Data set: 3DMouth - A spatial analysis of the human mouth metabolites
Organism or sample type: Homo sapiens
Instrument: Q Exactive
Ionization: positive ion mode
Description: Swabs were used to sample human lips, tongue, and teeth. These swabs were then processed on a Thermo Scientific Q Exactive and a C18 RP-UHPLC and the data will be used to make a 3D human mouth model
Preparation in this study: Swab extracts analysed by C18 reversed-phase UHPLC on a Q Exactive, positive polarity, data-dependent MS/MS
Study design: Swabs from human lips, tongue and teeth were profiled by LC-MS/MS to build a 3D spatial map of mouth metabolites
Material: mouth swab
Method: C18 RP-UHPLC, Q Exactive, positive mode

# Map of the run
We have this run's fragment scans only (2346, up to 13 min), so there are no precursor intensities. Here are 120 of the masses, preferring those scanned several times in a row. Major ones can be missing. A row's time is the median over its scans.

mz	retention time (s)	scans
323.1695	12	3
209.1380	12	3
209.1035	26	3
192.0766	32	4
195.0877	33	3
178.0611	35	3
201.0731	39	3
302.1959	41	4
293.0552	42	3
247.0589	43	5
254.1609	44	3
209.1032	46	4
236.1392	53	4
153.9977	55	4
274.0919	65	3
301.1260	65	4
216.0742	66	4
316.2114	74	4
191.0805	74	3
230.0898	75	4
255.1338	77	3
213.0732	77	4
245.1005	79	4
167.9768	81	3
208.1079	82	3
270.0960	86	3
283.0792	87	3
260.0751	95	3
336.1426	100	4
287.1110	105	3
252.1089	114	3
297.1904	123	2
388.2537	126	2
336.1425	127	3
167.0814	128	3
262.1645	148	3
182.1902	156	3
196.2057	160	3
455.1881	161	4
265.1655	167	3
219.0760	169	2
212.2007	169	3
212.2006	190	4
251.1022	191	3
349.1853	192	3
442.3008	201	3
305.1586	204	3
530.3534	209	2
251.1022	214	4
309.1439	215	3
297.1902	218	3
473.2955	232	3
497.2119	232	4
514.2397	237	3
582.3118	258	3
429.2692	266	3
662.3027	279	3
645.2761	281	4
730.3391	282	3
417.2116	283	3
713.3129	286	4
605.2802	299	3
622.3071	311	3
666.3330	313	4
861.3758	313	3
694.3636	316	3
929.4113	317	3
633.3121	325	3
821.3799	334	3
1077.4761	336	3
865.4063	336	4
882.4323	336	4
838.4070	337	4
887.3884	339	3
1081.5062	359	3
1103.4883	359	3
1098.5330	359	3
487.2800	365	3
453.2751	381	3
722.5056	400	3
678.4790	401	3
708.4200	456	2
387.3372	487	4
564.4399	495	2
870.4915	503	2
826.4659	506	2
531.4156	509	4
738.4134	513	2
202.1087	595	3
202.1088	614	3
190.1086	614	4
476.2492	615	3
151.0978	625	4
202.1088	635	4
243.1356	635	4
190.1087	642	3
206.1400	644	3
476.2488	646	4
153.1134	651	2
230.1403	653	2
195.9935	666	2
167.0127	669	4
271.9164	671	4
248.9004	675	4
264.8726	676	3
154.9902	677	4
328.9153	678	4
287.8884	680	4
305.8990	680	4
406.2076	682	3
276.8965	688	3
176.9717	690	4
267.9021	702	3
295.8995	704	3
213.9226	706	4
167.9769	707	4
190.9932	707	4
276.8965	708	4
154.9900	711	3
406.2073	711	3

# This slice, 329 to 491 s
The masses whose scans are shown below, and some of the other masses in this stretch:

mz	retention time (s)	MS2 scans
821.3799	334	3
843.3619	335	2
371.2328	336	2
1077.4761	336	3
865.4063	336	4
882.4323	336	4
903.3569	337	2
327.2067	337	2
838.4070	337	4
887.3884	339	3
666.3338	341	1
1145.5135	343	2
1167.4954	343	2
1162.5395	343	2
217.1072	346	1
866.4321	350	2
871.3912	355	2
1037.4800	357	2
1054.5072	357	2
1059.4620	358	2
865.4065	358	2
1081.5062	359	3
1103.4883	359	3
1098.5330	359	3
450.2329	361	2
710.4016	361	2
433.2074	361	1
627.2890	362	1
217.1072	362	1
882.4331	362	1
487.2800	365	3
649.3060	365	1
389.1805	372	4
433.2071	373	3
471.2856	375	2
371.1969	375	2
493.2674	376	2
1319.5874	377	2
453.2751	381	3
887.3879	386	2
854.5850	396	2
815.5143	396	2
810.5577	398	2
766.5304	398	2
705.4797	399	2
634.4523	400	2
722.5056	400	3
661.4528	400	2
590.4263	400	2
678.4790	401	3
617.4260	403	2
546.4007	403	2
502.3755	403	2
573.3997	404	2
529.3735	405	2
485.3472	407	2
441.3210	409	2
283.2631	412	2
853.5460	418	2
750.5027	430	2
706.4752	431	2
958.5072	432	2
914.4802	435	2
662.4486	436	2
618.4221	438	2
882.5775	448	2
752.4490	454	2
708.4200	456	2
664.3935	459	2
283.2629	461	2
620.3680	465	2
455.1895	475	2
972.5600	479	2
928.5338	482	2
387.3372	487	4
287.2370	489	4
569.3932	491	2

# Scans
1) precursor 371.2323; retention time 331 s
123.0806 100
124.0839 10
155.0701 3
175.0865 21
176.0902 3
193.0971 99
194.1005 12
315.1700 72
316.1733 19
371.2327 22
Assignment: Ion C22H31N2O3+, likely [M+H]+ of C22H30N2O3; structure open. Confidence 0.90.
Peaks: 123.0806 C8H11O+ | 175.0865 C10H11N2O+ loss of C12H20O2 | 193.0971 C10H13N2O2+ loss of C12H18O | 315.1700 C18H23N2O3+ loss of C4H8 | 371.2327 C22H31N2O3+ (precursor)

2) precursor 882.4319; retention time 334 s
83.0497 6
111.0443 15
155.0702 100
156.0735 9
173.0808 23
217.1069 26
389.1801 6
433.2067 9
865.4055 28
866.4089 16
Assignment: Ion C40H68NO20+, likely [M+NH4]+ of C40H64O20; structure open. Confidence 0.92.
Peaks: 83.0497 C5H7O+ | 111.0443 C6H7O2+ | 173.0808 C8H13O4+ | 217.1069 C10H17O5+ | 389.1801 C18H29O9+ | 433.2067 C20H33O10+ | 865.4055 C40H65O20+ loss of NH3 | 866.4089 C39H64NO20+ loss of CH4

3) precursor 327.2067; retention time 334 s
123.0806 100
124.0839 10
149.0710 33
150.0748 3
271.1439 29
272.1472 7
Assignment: Ion C20H27N2O2+, likely [M+H]+ of C20H26N2O2; structure open. Confidence 0.97. Likely class: Benzene and substituted derivatives.
Peaks: 123.0806 C8H11O+ | 149.0710 C8H9N2O+ loss of C12H18O | 271.1439 C16H19N2O2+ loss of C4H8

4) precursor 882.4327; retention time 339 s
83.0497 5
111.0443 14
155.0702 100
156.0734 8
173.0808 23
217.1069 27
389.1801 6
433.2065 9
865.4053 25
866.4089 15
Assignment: Ion C40H68NO20+, likely [M+NH4]+ of C40H64O20; structure open. Confidence 0.92.
Peaks: 83.0497 C5H7O+ | 111.0443 C6H7O2+ | 173.0808 C8H13O4+ | 217.1069 C10H17O5+ | 389.1801 C18H29O9+ | 433.2065 C20H33O10+ | 865.4053 C40H65O20+ loss of NH3 | 866.4089 C39H64NO20+ loss of CH4

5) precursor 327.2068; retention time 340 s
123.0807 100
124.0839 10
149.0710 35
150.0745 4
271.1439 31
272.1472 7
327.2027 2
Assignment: Ion C20H27N2O2+, likely [M+H]+ of C20H26N2O2; structure open. Confidence 0.97. Likely class: Benzene and substituted derivatives.
Peaks: 123.0807 C8H11O+ | 149.0710 C8H9N2O+ loss of C12H18O | 271.1439 C16H19N2O2+ loss of C4H8

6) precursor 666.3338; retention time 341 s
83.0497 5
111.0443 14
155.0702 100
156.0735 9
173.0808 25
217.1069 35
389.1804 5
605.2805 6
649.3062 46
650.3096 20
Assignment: Ion C30H52NO15+, likely [M+NH4]+ of C30H48O15; structure open. Confidence 0.96. Likely class: Carboxylic acids and derivatives.
Ranked candidates for C30H48O15 [M+NH4]+: O=C1CCCCC(=O)OCCOCCOC(=O)CCCCC(=O)OCCOCCOC(=O)CCCCC(=O)OCCOCCO1 (in silico): 0.21 | none of these: 0.79
Peaks: 83.0497 C5H7O+ | 111.0443 C6H7O2+ | 173.0808 C8H13O4+ | 217.1069 C10H17O5+ | 389.1804 C18H29O9+ | 605.2805 C28H45O14+ loss of C2H7NO | 649.3062 C30H49O15+ loss of NH3

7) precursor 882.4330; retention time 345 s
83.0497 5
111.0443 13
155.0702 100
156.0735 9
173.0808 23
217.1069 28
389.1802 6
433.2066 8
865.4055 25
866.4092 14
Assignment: Ion C40H68NO20+, likely [M+NH4]+ of C40H64O20; structure open. Confidence 0.92.
Peaks: 83.0497 C5H7O+ | 111.0443 C6H7O2+ | 173.0808 C8H13O4+ | 217.1069 C10H17O5+ | 389.1802 C18H29O9+ | 433.2066 C20H33O10+ | 865.4055 C40H65O20+ loss of NH3 | 866.4092 C39H64NO20+ loss of CH4

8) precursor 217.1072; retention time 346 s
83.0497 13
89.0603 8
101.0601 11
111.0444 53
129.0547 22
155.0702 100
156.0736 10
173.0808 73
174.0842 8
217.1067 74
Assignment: Composition C10H17O5+; not identified further. Confidence 0.99.
Peaks: 83.0497 C5H7O+ loss of C5H10O4 | 89.0603 C4H9O2+ loss of C6H8O3 | 101.0601 C5H9O2+ loss of C5H8O3 | 111.0444 C6H7O2+ loss of C4H10O3 | 129.0547 C6H9O3+ loss of C4H8O2 | 173.0808 C8H13O4+ loss of C2H4O | 217.1067 C10H17O5+ (precursor)

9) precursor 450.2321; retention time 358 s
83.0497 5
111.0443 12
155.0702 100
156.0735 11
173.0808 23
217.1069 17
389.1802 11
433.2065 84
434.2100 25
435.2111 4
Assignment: Likely 1,4,7,14,17,20-hexaoxacyclohexacosane-8,13,21,26-tetrone, O=C1CCCCC(=O)OCCOCCOC(=O)CCCCC(=O)OCCOCCO1 (C20H32O10, [M+NH4]+). Confidence 0.74. Likely class: Carboxylic acids and derivatives.
Ranked candidates for C20H32O10 [M+NH4]+: 1,4,7,14,17,20-hexaoxacyclohexacosane-8,13,21,26-tetrone, O=C1CCCCC(=O)OCCOCCOC(=O)CCCCC(=O)OCCOCCO1: 0.74 | none of these: 0.26
Peaks: 83.0497 C5H7O+ | 111.0443 C6H7O2+ | 173.0808 C8H13O4+ | 217.1069 C10H17O5+ | 389.1802 C18H29O9+ loss of C2H7NO | 433.2065 C20H33O10+ loss of NH3

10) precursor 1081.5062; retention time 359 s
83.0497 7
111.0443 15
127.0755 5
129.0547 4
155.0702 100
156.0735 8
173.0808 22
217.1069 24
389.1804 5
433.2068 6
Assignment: Best ion formula, uncertain: C50H81O25+. Confidence 0.56.
Peaks: 83.0497 C5H7O+ | 111.0443 C6H7O2+ | 127.0755 C7H11O2+ | 129.0547 C6H9O3+ | 173.0808 C8H13O4+ | 217.1069 C10H17O5+ | 389.1804 C18H29O9+ | 433.2068 C20H33O10+

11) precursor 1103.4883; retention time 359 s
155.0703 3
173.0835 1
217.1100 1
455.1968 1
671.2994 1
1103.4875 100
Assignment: Best ion formula, uncertain: C52H79O25+. This scan alone may not settle the call. Confidence 0.74.
Ranked candidates for C52H78O25 [M+H]+: COCC1OC(OC2C(COCc3ccccc3)OC(C)C(OC)C2OC)C(OC)C(OC)C1OC1OC(CO)C(OC2OC(CO)C(OC3OC4COC(c5ccccc5)OC4C(O)C3O)C(O)C2O)C(OC)C1OC: 0.11 | none of these: 0.89
Peaks: 671.2994 C25H51O20+ | 1103.4875 C52H79O25+ (precursor)

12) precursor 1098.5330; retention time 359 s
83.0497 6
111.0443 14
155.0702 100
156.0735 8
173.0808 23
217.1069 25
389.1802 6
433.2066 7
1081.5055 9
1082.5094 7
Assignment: Ion C50H84NO25+, likely [M+NH4]+ of C50H80O25; structure open. Confidence 0.75.
Peaks: 83.0497 C5H7O+ | 111.0443 C6H7O2+ | 173.0808 C8H13O4+ | 217.1069 C10H17O5+ | 389.1802 C18H29O9+ | 433.2066 C20H33O10+ | 1081.5055 C50H81O25+ loss of NH3 | 1082.5094 C49H80NO25+ loss of CH4

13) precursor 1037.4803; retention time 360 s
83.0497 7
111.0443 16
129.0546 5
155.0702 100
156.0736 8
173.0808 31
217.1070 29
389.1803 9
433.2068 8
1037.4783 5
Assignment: Ion C48H77O24+, likely [M+H]+ of C48H76O24; structure open. Confidence 0.77.
Peaks: 83.0497 C5H7O+ | 111.0443 C6H7O2+ | 129.0546 C6H9O3+ | 173.0808 C8H13O4+ | 217.1070 C10H17O5+ | 389.1803 C18H29O9+ | 433.2068 C20H33O10+ | 1037.4783 C48H77O24+ (precursor)

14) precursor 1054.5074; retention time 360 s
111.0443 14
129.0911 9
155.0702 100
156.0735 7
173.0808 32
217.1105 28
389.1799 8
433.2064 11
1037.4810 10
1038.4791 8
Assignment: Elutes with scan 13, and the two masses fit one molecule, C48H76O24, as [M+H]+ there and [M+NH4]+ here. The ion is then C48H80NO24+.
Peaks: 111.0443 C6H7O2+ | 129.0911 C7H13O2+ | 173.0808 C8H13O4+ | 217.1105 C13H15NO2+• | 389.1799 C18H29O9+ | 433.2064 C20H33O10+ | 1037.4810 C48H77O24+ loss of NH3 | 1038.4791 C47H76NO24+ loss of CH4

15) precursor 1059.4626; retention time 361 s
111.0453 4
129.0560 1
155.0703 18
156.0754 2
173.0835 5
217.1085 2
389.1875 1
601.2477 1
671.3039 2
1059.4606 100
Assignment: Appears at about the same time as scan 13, and together they fit one molecule, C48H76O24, as [M+H]+ there and [M+Na]+ here. The ion is then C48H76NaO24+.
Peaks: 111.0453 C6H7O2+ | 129.0560 C6H9O3+ | 217.1085 C10H17O5+ | 671.3039 C34H48NaO12+ | 1059.4606 C48H76NaO24+ (precursor)

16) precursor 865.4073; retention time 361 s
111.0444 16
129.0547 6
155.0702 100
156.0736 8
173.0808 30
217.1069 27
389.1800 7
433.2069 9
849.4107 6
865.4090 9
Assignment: Ion C40H65O20+, likely [M+H]+ of C40H64O20; structure open. Confidence 0.80.
Ranked candidates for C40H64O20 [M+H]+: O=C1CCCCC(=O)OCCOCCOC(=O)CCCCC(=O)OCCOCCOC(=O)CCCCC(=O)OCCOCCOC(=O)CCCCC(=O)OCCOCCO1 (in silico): 0.20 | none of these: 0.80
Peaks: 111.0444 C6H7O2+ | 129.0547 C6H9O3+ | 173.0808 C8H13O4+ | 217.1069 C10H17O5+ | 389.1800 C18H29O9+ | 433.2069 C20H33O10+ | 865.4090 C40H65O20+ (precursor)

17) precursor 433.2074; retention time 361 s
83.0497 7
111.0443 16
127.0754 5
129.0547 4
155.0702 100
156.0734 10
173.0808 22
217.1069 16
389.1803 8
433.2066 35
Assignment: [M+H]+ of C20H32O10; best candidate, uncertain: 1,4,7,14,17,20-hexaoxacyclohexacosane-8,13,21,26-tetrone, O=C1CCCCC(=O)OCCOCCOC(=O)CCCCC(=O)OCCOCCO1. Confidence 0.67. Likely class: Carboxylic acids and derivatives.
Ranked candidates for C20H32O10 [M+H]+: 1,4,7,14,17,20-hexaoxacyclohexacosane-8,13,21,26-tetrone, O=C1CCCCC(=O)OCCOCCOC(=O)CCCCC(=O)OCCOCCO1: 0.67 | none of these: 0.33
Peaks: 83.0497 C5H7O+ | 111.0443 C6H7O2+ | 127.0754 C7H11O2+ | 173.0808 C8H13O4+ | 217.1069 C10H17O5+ | 389.1803 C18H29O9+ loss of C2H4O | 433.2066 C20H33O10+ (precursor)

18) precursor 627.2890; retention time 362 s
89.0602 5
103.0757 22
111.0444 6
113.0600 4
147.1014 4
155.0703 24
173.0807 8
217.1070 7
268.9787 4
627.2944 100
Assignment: By mass alone: 89.0602 C4H9O2+.

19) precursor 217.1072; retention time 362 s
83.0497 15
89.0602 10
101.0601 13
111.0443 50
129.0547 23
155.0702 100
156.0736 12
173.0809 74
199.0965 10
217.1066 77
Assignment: Composition C10H17O5+; not identified further. Confidence 0.99.
Peaks: 83.0497 C5H7O+ loss of C5H10O4 | 89.0602 C4H9O2+ loss of C6H8O3 | 101.0601 C5H9O2+ loss of C5H8O3 | 111.0443 C6H7O2+ loss of C4H10O3 | 129.0547 C6H9O3+ loss of C4H8O2 | 173.0809 C8H13O4+ loss of C2H4O | 199.0965 C10H15O4+ loss of H2O | 217.1066 C10H17O5+ (precursor)

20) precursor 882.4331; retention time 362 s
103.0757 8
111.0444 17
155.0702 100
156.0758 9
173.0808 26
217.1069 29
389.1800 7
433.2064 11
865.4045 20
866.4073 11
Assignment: Elutes with scan 16, and the two masses fit one molecule, C40H64O20, as [M+H]+ there and [M+NH4]+ here. So this ion is probably C40H68NO20+.
Peaks: 103.0757 C5H11O2+ | 111.0444 C6H7O2+ | 173.0808 C8H13O4+ | 217.1069 C10H17O5+ | 389.1800 C18H29O9+ | 433.2064 C20H33O10+ | 865.4045 C40H65O20+ loss of NH3 | 866.4073 C39H64NO20+ loss of CH4

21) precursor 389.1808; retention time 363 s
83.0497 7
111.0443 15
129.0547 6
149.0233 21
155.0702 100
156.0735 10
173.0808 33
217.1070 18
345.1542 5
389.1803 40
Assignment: [M+H]+ of C18H28O9; best candidate, uncertain: 1,4,7,14,17-pentaoxacyclotricosane-8,13,18,23-tetrone, O=C1CCCCC(=O)OCCOC(=O)CCCCC(=O)OCCOCCO1. Confidence 0.65.
Ranked candidates for C18H28O9 [M+H]+: 1,4,7,14,17-pentaoxacyclotricosane-8,13,18,23-tetrone, O=C1CCCCC(=O)OCCOC(=O)CCCCC(=O)OCCOCCO1: 0.65 | none of these: 0.35
Peaks: 83.0497 C5H7O+ | 111.0443 C6H7O2+ | 129.0547 C6H9O3+ | 149.0233 C8H5O3+ | 173.0808 C8H13O4+ | 217.1070 C10H17O5+ loss of C8H12O4 | 345.1542 C16H25O8+ loss of C2H4O | 389.1803 C18H29O9+ (precursor)

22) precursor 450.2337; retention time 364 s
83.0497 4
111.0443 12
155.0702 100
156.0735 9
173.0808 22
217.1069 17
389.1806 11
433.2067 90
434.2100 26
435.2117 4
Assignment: Likely 1,4,7,14,17,20-hexaoxacyclohexacosane-8,13,21,26-tetrone, O=C1CCCCC(=O)OCCOCCOC(=O)CCCCC(=O)OCCOCCO1 (C20H32O10, [M+NH4]+). Confidence 0.74. Likely class: Carboxylic acids and derivatives.
Ranked candidates for C20H32O10 [M+NH4]+: 1,4,7,14,17,20-hexaoxacyclohexacosane-8,13,21,26-tetrone, O=C1CCCCC(=O)OCCOCCOC(=O)CCCCC(=O)OCCOCCO1: 0.74 | none of these: 0.26
Peaks: 83.0497 C5H7O+ | 111.0443 C6H7O2+ | 173.0808 C8H13O4+ | 217.1069 C10H17O5+ | 389.1806 C18H29O9+ loss of C2H7NO | 433.2067 C20H33O10+ loss of NH3

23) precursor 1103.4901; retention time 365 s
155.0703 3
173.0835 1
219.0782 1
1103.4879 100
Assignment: Comes out with scan 12, and the two masses fit one molecule, C50H80O25, as [M+NH4]+ there and [M+Na]+ here. Going by this scan only: Best ion formula, uncertain: C52H79O25+. This scan alone may not settle the call. Confidence 0.74.
Ranked candidates for C52H78O25 [M+H]+: COCC1OC(OC2C(COCc3ccccc3)OC(C)C(OC)C2OC)C(OC)C(OC)C1OC1OC(CO)C(OC2OC(CO)C(OC3OC4COC(c5ccccc5)OC4C(O)C3O)C(O)C2O)C(OC)C1OC: 0.11 | none of these: 0.89

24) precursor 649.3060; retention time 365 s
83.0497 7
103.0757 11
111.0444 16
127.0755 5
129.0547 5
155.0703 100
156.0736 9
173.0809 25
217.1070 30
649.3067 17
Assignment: Best ion formula, uncertain: C30H49O15+. Confidence 0.66.
Ranked candidates for C30H48O15 [M+H]+: O=C1CCCCC(=O)OCCOCCOC(=O)CCCCC(=O)OCCOCCOC(=O)CCCCC(=O)OCCOCCO1 (in silico): 0.22 | none of these: 0.78
Peaks: 83.0497 C5H7O+ | 103.0757 C5H11O2+ | 111.0444 C6H7O2+ | 127.0755 C7H11O2+ | 129.0547 C6H9O3+ | 173.0809 C8H13O4+ | 217.1070 C10H17O5+ | 649.3067 C30H49O15+ (precursor)

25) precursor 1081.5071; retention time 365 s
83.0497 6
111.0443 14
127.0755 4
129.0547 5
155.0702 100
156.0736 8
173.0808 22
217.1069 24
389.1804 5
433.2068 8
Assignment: Comes out with scan 12, and together they fit one molecule, C50H80O25, as [M+NH4]+ there and [M+H]+ here. That would make the ion C50H81O25+.
Peaks: 83.0497 C5H7O+ | 111.0443 C6H7O2+ | 127.0755 C7H11O2+ | 129.0547 C6H9O3+ | 173.0808 C8H13O4+ | 217.1069 C10H17O5+ | 389.1804 C18H29O9+ | 433.2068 C20H33O10+

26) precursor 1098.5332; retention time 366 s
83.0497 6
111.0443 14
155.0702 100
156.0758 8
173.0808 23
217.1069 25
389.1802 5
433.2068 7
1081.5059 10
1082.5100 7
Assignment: Ion C50H84NO25+, likely [M+NH4]+ of C50H80O25; structure open. Confidence 0.75.
Peaks: 83.0497 C5H7O+ | 111.0443 C6H7O2+ | 173.0808 C8H13O4+ | 217.1069 C10H17O5+ | 389.1802 C18H29O9+ | 433.2068 C20H33O10+ | 1081.5059 C50H81O25+ loss of NH3 | 1082.5100 C49H80NO25+ loss of CH4

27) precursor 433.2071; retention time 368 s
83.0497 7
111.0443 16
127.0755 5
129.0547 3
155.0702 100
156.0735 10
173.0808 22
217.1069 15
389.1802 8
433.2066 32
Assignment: [M+H]+ of C20H32O10; best candidate, uncertain: 1,4,7,14,17,20-hexaoxacyclohexacosane-8,13,21,26-tetrone, O=C1CCCCC(=O)OCCOCCOC(=O)CCCCC(=O)OCCOCCO1. Confidence 0.67. Likely class: Carboxylic acids and derivatives.
Ranked candidates for C20H32O10 [M+H]+: 1,4,7,14,17,20-hexaoxacyclohexacosane-8,13,21,26-tetrone, O=C1CCCCC(=O)OCCOCCOC(=O)CCCCC(=O)OCCOCCO1: 0.67 | none of these: 0.33
Peaks: 83.0497 C5H7O+ | 111.0443 C6H7O2+ | 127.0755 C7H11O2+ | 173.0808 C8H13O4+ | 217.1069 C10H17O5+ | 389.1802 C18H29O9+ loss of C2H4O | 433.2066 C20H33O10+ (precursor)

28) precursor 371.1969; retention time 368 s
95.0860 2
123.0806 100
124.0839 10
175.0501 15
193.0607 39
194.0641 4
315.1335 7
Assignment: Ion C21H27N2O4+, likely [M+H]+ of C21H26N2O4; structure open. Confidence 0.92. Likely class: Benzene and substituted derivatives.
Peaks: 123.0806 C8H11O+ | 175.0501 C9H7N2O2+ loss of C12H20O2 | 193.0607 C9H9N2O3+ loss of C12H18O | 315.1335 C17H19N2O4+ loss of C4H8

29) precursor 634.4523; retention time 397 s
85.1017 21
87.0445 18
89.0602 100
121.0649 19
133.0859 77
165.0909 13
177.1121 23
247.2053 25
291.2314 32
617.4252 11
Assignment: Neutral formula C33H60O10 ([M+NH4]+); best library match Nonoxynol-9, SMILES CCCCCCCCCc1ccc(OCCOCCOCCOCCOCCOCCOCCOCCOCCO)cc1.
Peaks: 85.1017 C6H13+ (piece *CCCCCC) | 87.0445 C4H7O2+ | 89.0602 C4H9O2+ (piece *CCOCCO) | 121.0649 C8H9O+ | 165.0909 C10H13O2+ | 177.1121 C8H17O4+ (piece *CCOCCOCCOCCO) | 247.2053 C17H27O+ (piece *CCOc1ccc(CCCCCCCCC)cc1) | 291.2314 C19H31O2+ (piece *CCOCCOc1ccc(CCCCCCCCC)cc1) | 617.4252 C33H61O10+ loss of NH3

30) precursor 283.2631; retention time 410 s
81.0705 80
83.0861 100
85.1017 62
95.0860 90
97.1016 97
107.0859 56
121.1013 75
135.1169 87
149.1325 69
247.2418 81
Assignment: Composition C18H35O2+; not identified further. Confidence 1.00.
Peaks: 81.0705 C6H9+ | 83.0861 C6H11+ | 85.1017 C6H13+ loss of C12H22O2 | 95.0860 C7H11+ loss of C11H24O2 | 97.1016 C7H13+ loss of C11H22O2 | 107.0859 C8H11+ | 121.1013 C9H13+ | 135.1169 C10H15+ | 149.1325 C11H17+ | 247.2418 C18H31+ loss of 2 H2O

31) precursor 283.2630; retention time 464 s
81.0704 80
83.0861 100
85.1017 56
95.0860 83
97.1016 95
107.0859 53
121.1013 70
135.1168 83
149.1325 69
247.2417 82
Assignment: Composition C18H35O2+; not identified further. Confidence 1.00.
Peaks: 81.0704 C6H9+ | 83.0861 C6H11+ | 85.1017 C6H13+ loss of C12H22O2 | 95.0860 C7H11+ loss of C11H24O2 | 97.1016 C7H13+ loss of C11H22O2 | 107.0859 C8H11+ | 121.1013 C9H13+ | 135.1168 C10H15+ | 149.1325 C11H17+ | 247.2417 C18H31+ loss of 2 H2O

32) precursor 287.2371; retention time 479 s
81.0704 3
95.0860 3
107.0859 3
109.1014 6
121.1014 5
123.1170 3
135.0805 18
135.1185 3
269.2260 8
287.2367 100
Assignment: Composition C20H31O+; not identified further. Confidence 1.00.
Peaks: 81.0704 C6H9+ | 95.0860 C7H11+ loss of C13H20O | 107.0859 C8H11+ loss of C12H20O | 109.1014 C8H13+ loss of C12H18O | 121.1014 C9H13+ loss of C11H18O | 123.1170 C9H15+ loss of C11H16O | 135.0805 C9H11O+ loss of C11H20 | 269.2260 C20H29+ loss of H2O | 287.2367 C20H31O+ (precursor)

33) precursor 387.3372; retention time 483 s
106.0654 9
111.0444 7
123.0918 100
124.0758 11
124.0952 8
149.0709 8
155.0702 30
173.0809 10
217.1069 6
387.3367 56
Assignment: Ion C25H43N2O+, likely [M+H]+ of C25H42N2O; structure open. Confidence 0.96. Likely class: Benzene and substituted derivatives.
Peaks: 106.0654 C7H8N+ | 123.0918 C7H11N2+ | 124.0758 C7H10NO+ | 149.0709 C8H9N2O+ | 387.3367 C25H43N2O+ (precursor)

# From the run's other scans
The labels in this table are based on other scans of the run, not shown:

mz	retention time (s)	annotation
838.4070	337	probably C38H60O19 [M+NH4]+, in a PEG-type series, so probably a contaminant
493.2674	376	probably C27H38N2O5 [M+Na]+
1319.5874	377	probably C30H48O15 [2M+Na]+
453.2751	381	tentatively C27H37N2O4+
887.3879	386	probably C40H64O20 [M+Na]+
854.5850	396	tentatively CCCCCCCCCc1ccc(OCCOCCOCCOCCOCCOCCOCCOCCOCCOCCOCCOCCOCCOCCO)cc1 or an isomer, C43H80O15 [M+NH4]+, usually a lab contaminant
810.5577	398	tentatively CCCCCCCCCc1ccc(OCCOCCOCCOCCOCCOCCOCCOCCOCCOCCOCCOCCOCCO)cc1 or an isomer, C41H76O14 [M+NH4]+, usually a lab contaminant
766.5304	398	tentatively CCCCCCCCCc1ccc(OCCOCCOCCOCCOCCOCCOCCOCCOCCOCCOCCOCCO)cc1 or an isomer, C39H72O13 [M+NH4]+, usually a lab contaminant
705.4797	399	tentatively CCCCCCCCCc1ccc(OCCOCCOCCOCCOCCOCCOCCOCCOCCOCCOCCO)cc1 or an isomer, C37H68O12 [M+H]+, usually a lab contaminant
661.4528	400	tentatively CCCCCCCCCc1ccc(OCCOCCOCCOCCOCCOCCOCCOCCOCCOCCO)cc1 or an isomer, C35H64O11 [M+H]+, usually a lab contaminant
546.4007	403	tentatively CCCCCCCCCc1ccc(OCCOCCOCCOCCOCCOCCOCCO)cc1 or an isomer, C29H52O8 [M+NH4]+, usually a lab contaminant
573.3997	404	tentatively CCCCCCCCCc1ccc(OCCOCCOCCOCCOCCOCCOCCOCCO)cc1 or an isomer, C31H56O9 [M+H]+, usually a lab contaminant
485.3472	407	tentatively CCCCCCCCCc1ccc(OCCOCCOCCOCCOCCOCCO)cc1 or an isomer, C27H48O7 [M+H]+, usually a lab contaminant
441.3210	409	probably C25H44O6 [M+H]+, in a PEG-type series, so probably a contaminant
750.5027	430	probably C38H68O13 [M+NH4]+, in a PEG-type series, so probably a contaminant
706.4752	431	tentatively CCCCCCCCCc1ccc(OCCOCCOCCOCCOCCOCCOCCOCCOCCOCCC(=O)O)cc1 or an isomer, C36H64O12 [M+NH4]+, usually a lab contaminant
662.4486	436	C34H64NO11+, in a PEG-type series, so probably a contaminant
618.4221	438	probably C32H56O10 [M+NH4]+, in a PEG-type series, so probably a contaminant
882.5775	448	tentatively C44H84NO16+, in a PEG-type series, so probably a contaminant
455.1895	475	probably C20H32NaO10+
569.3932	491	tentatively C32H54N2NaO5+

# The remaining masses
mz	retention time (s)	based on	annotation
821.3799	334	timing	probably [M+H]+ of the molecule that gives 838.4070 (C38H60O19), in a PEG-type series, so probably a contaminant
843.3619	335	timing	probably [M+Na]+ of the molecule that gives 838.4070 (C38H60O19), in a PEG-type series, so probably a contaminant
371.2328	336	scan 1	probably C22H30N2O3 [M+H]+
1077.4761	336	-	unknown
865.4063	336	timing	probably [M+H]+ of the molecule that gives 882.4323 (C40H64O20), in a PEG-type series, so probably a contaminant
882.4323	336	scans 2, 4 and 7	probably C40H64O20 [M+NH4]+, in a PEG-type series, so probably a contaminant
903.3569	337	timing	probably [M+K]+ of the molecule that gives 882.4323 (C40H64O20), in a PEG-type series, so probably a contaminant
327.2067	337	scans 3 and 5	probably C20H26N2O2 [M+H]+
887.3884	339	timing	probably [M+Na]+ of the molecule that gives 882.4323 (C40H64O20), in a PEG-type series, so probably a contaminant
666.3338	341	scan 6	probably C30H48O15 [M+NH4]+
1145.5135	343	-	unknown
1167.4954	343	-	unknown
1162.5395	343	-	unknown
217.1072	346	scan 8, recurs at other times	C10H17O5+ (perhaps background, or a peak's tail)
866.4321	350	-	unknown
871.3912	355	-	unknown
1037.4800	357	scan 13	probably C48H76O24 [M+H]+
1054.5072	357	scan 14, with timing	probably [M+NH4]+ of the molecule that gives 1037.4800 (C48H76O24)
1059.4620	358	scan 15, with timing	probably [M+Na]+ of the molecule that gives 1037.4800 (C48H76O24)
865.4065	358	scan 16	probably C40H64O20 [M+H]+
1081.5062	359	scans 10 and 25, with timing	probably [M+H]+ of the molecule that gives 1098.5330 (C50H80O25)
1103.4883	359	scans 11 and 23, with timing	tentatively C52H79O25+, though it may just be [M+Na]+ of the molecule that gives 1098.5330 (C50H80O25)
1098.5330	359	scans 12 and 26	probably C50H80O25 [M+NH4]+
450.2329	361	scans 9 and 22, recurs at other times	likely 1,4,7,14,17,20-hexaoxacyclohexacosane-8,13,21,26-tetrone, C20H32O10 [M+NH4]+, usually a lab contaminant (perhaps background, or a peak's tail)
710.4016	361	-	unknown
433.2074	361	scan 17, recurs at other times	tentatively 1,4,7,14,17,20-hexaoxacyclohexacosane-8,13,21,26-tetrone, C20H32O10 [M+H]+, usually a lab contaminant (perhaps background, or a peak's tail)
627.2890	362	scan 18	unknown
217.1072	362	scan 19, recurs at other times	C10H17O5+ (perhaps background, or a peak's tail)
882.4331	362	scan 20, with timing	probably [M+NH4]+ of the molecule that gives 865.4065 (C40H64O20)
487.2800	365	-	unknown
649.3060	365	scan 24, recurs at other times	tentatively C30H49O15+ (perhaps background, or a peak's tail)
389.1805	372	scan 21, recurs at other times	tentatively 1,4,7,14,17-pentaoxacyclotricosane-8,13,18,23-tetrone, C18H28O9 [M+H]+, usually a lab contaminant (perhaps background, or a peak's tail)
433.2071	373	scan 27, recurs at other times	tentatively 1,4,7,14,17,20-hexaoxacyclohexacosane-8,13,21,26-tetrone, C20H32O10 [M+H]+, usually a lab contaminant (perhaps background, or a peak's tail)
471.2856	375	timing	probably [M+H]+ of the molecule that gives 493.2674 (C27H38N2O5)
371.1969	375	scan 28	probably C21H26N2O4 [M+H]+
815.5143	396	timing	probably [M+Na]+ of the molecule that gives 810.5577 (C41H76O14), usually a lab contaminant
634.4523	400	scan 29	putatively Nonoxynol-9, C33H60O10 [M+NH4]+, usually a lab contaminant
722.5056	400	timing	probably [M+NH4]+ of the molecule that gives 705.4797 (C37H68O12), usually a lab contaminant
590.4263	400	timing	probably [M+NH4]+ of the molecule that gives 573.3997 (tentatively CCCCCCCCCc1ccc(OCCOCCOCCOCCOCCOCCOCCOCCO)cc1 or an isomer), usually a lab contaminant
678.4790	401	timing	probably [M+NH4]+ of the molecule that gives 661.4528 (C35H64O11), usually a lab contaminant
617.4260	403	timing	probably [M+H]+ of the molecule that gives 634.4523 (putatively Nonoxynol-9), usually a lab contaminant
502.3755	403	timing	probably [M+NH4]+ of the molecule that gives 485.3472 (tentatively CCCCCCCCCc1ccc(OCCOCCOCCOCCOCCOCCO)cc1 or an isomer), usually a lab contaminant
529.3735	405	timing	probably [M+H]+ of the molecule that gives 546.4007 (tentatively CCCCCCCCCc1ccc(OCCOCCOCCOCCOCCOCCOCCO)cc1 or an isomer), usually a lab contaminant
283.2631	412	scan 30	C18H35O2+
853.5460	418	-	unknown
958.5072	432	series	likely an ethoxylated polymer, in a series 44.026 Da apart in neutral mass
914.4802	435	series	likely an ethoxylated polymer, in a series 44.026 Da apart in neutral mass
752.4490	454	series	likely an ethoxylated polymer, in a series 44.026 Da apart in neutral mass
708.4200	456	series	likely an ethoxylated polymer, in a series 44.026 Da apart in neutral mass
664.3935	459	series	likely an ethoxylated polymer, in a series 44.026 Da apart in neutral mass
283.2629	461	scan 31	C18H35O2+
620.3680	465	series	likely an ethoxylated polymer, in a series 44.026 Da apart in neutral mass
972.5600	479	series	likely an ethoxylated polymer, in a series 44.026 Da apart in neutral mass
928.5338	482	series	likely an ethoxylated polymer, in a series 44.026 Da apart in neutral mass
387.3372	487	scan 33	probably C25H42N2O [M+H]+
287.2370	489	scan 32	C20H31O+

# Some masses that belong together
- At 336 s, 4 masses probably come from one molecule, C40H64O20, in a PEG-type series, so probably a contaminant: 882.4323 [M+NH4]+, 865.4063 [M+H]+, 887.3884 [M+Na]+ and 903.3569 [M+K]+.
- At 337 s, 3 masses probably come from one molecule, C38H60O19, in a PEG-type series, so probably a contaminant: 838.4070 [M+NH4]+, 821.3799 [M+H]+ and 843.3619 [M+Na]+.
- At 357 s, 3 masses probably come from one molecule, C48H76O24: 1037.4800 [M+H]+, 1059.4620 [M+Na]+ and 1054.5072 [M+NH4]+.
- At 358 s, 2 masses probably come from one molecule, C40H64O20: 865.4065 [M+H]+ and 882.4331 [M+NH4]+.
- At 359 s, 2 masses probably come from one molecule, C50H80O25: 1098.5330 [M+NH4]+ and 1081.5062 [M+H]+.
- At 376 s, 2 masses probably come from one molecule, C27H38N2O5: 493.2674 [M+Na]+ and 471.2856 [M+H]+.
- At 398 s, 2 masses probably come from one molecule, tentatively CCCCCCCCCc1ccc(OCCOCCOCCOCCOCCOCCOCCOCCOCCOCCOCCOCCOCCO)cc1 or an isomer (C41H76O14), usually a lab contaminant: 810.5577 [M+NH4]+ and 815.5143 [M+Na]+.
- At 399 s, 2 masses probably come from one molecule, tentatively CCCCCCCCCc1ccc(OCCOCCOCCOCCOCCOCCOCCOCCOCCOCCOCCO)cc1 or an isomer (C37H68O12), usually a lab contaminant: 705.4797 [M+H]+ and 722.5056 [M+NH4]+.
- At 400 s, 2 masses probably come from one molecule, putatively Nonoxynol-9 (C33H60O10), usually a lab contaminant: 634.4523 [M+NH4]+ and 617.4260 [M+H]+.
- At 400 s, 2 masses probably come from one molecule, tentatively CCCCCCCCCc1ccc(OCCOCCOCCOCCOCCOCCOCCOCCOCCOCCO)cc1 or an isomer (C35H64O11), usually a lab contaminant: 661.4528 [M+H]+ and 678.4790 [M+NH4]+.
- At 403 s, 2 masses probably come from one molecule, tentatively CCCCCCCCCc1ccc(OCCOCCOCCOCCOCCOCCOCCO)cc1 or an isomer (C29H52O8), usually a lab contaminant: 546.4007 [M+NH4]+ and 529.3735 [M+H]+.
- At 404 s, 2 masses probably come from one molecule, tentatively CCCCCCCCCc1ccc(OCCOCCOCCOCCOCCOCCOCCOCCO)cc1 or an isomer (C31H56O9), usually a lab contaminant: 573.3997 [M+H]+ and 590.4263 [M+NH4]+.
- At 407 s, 2 masses probably come from one molecule, tentatively CCCCCCCCCc1ccc(OCCOCCOCCOCCOCCOCCO)cc1 or an isomer (C27H48O7), usually a lab contaminant: 485.3472 [M+H]+ and 502.3755 [M+NH4]+.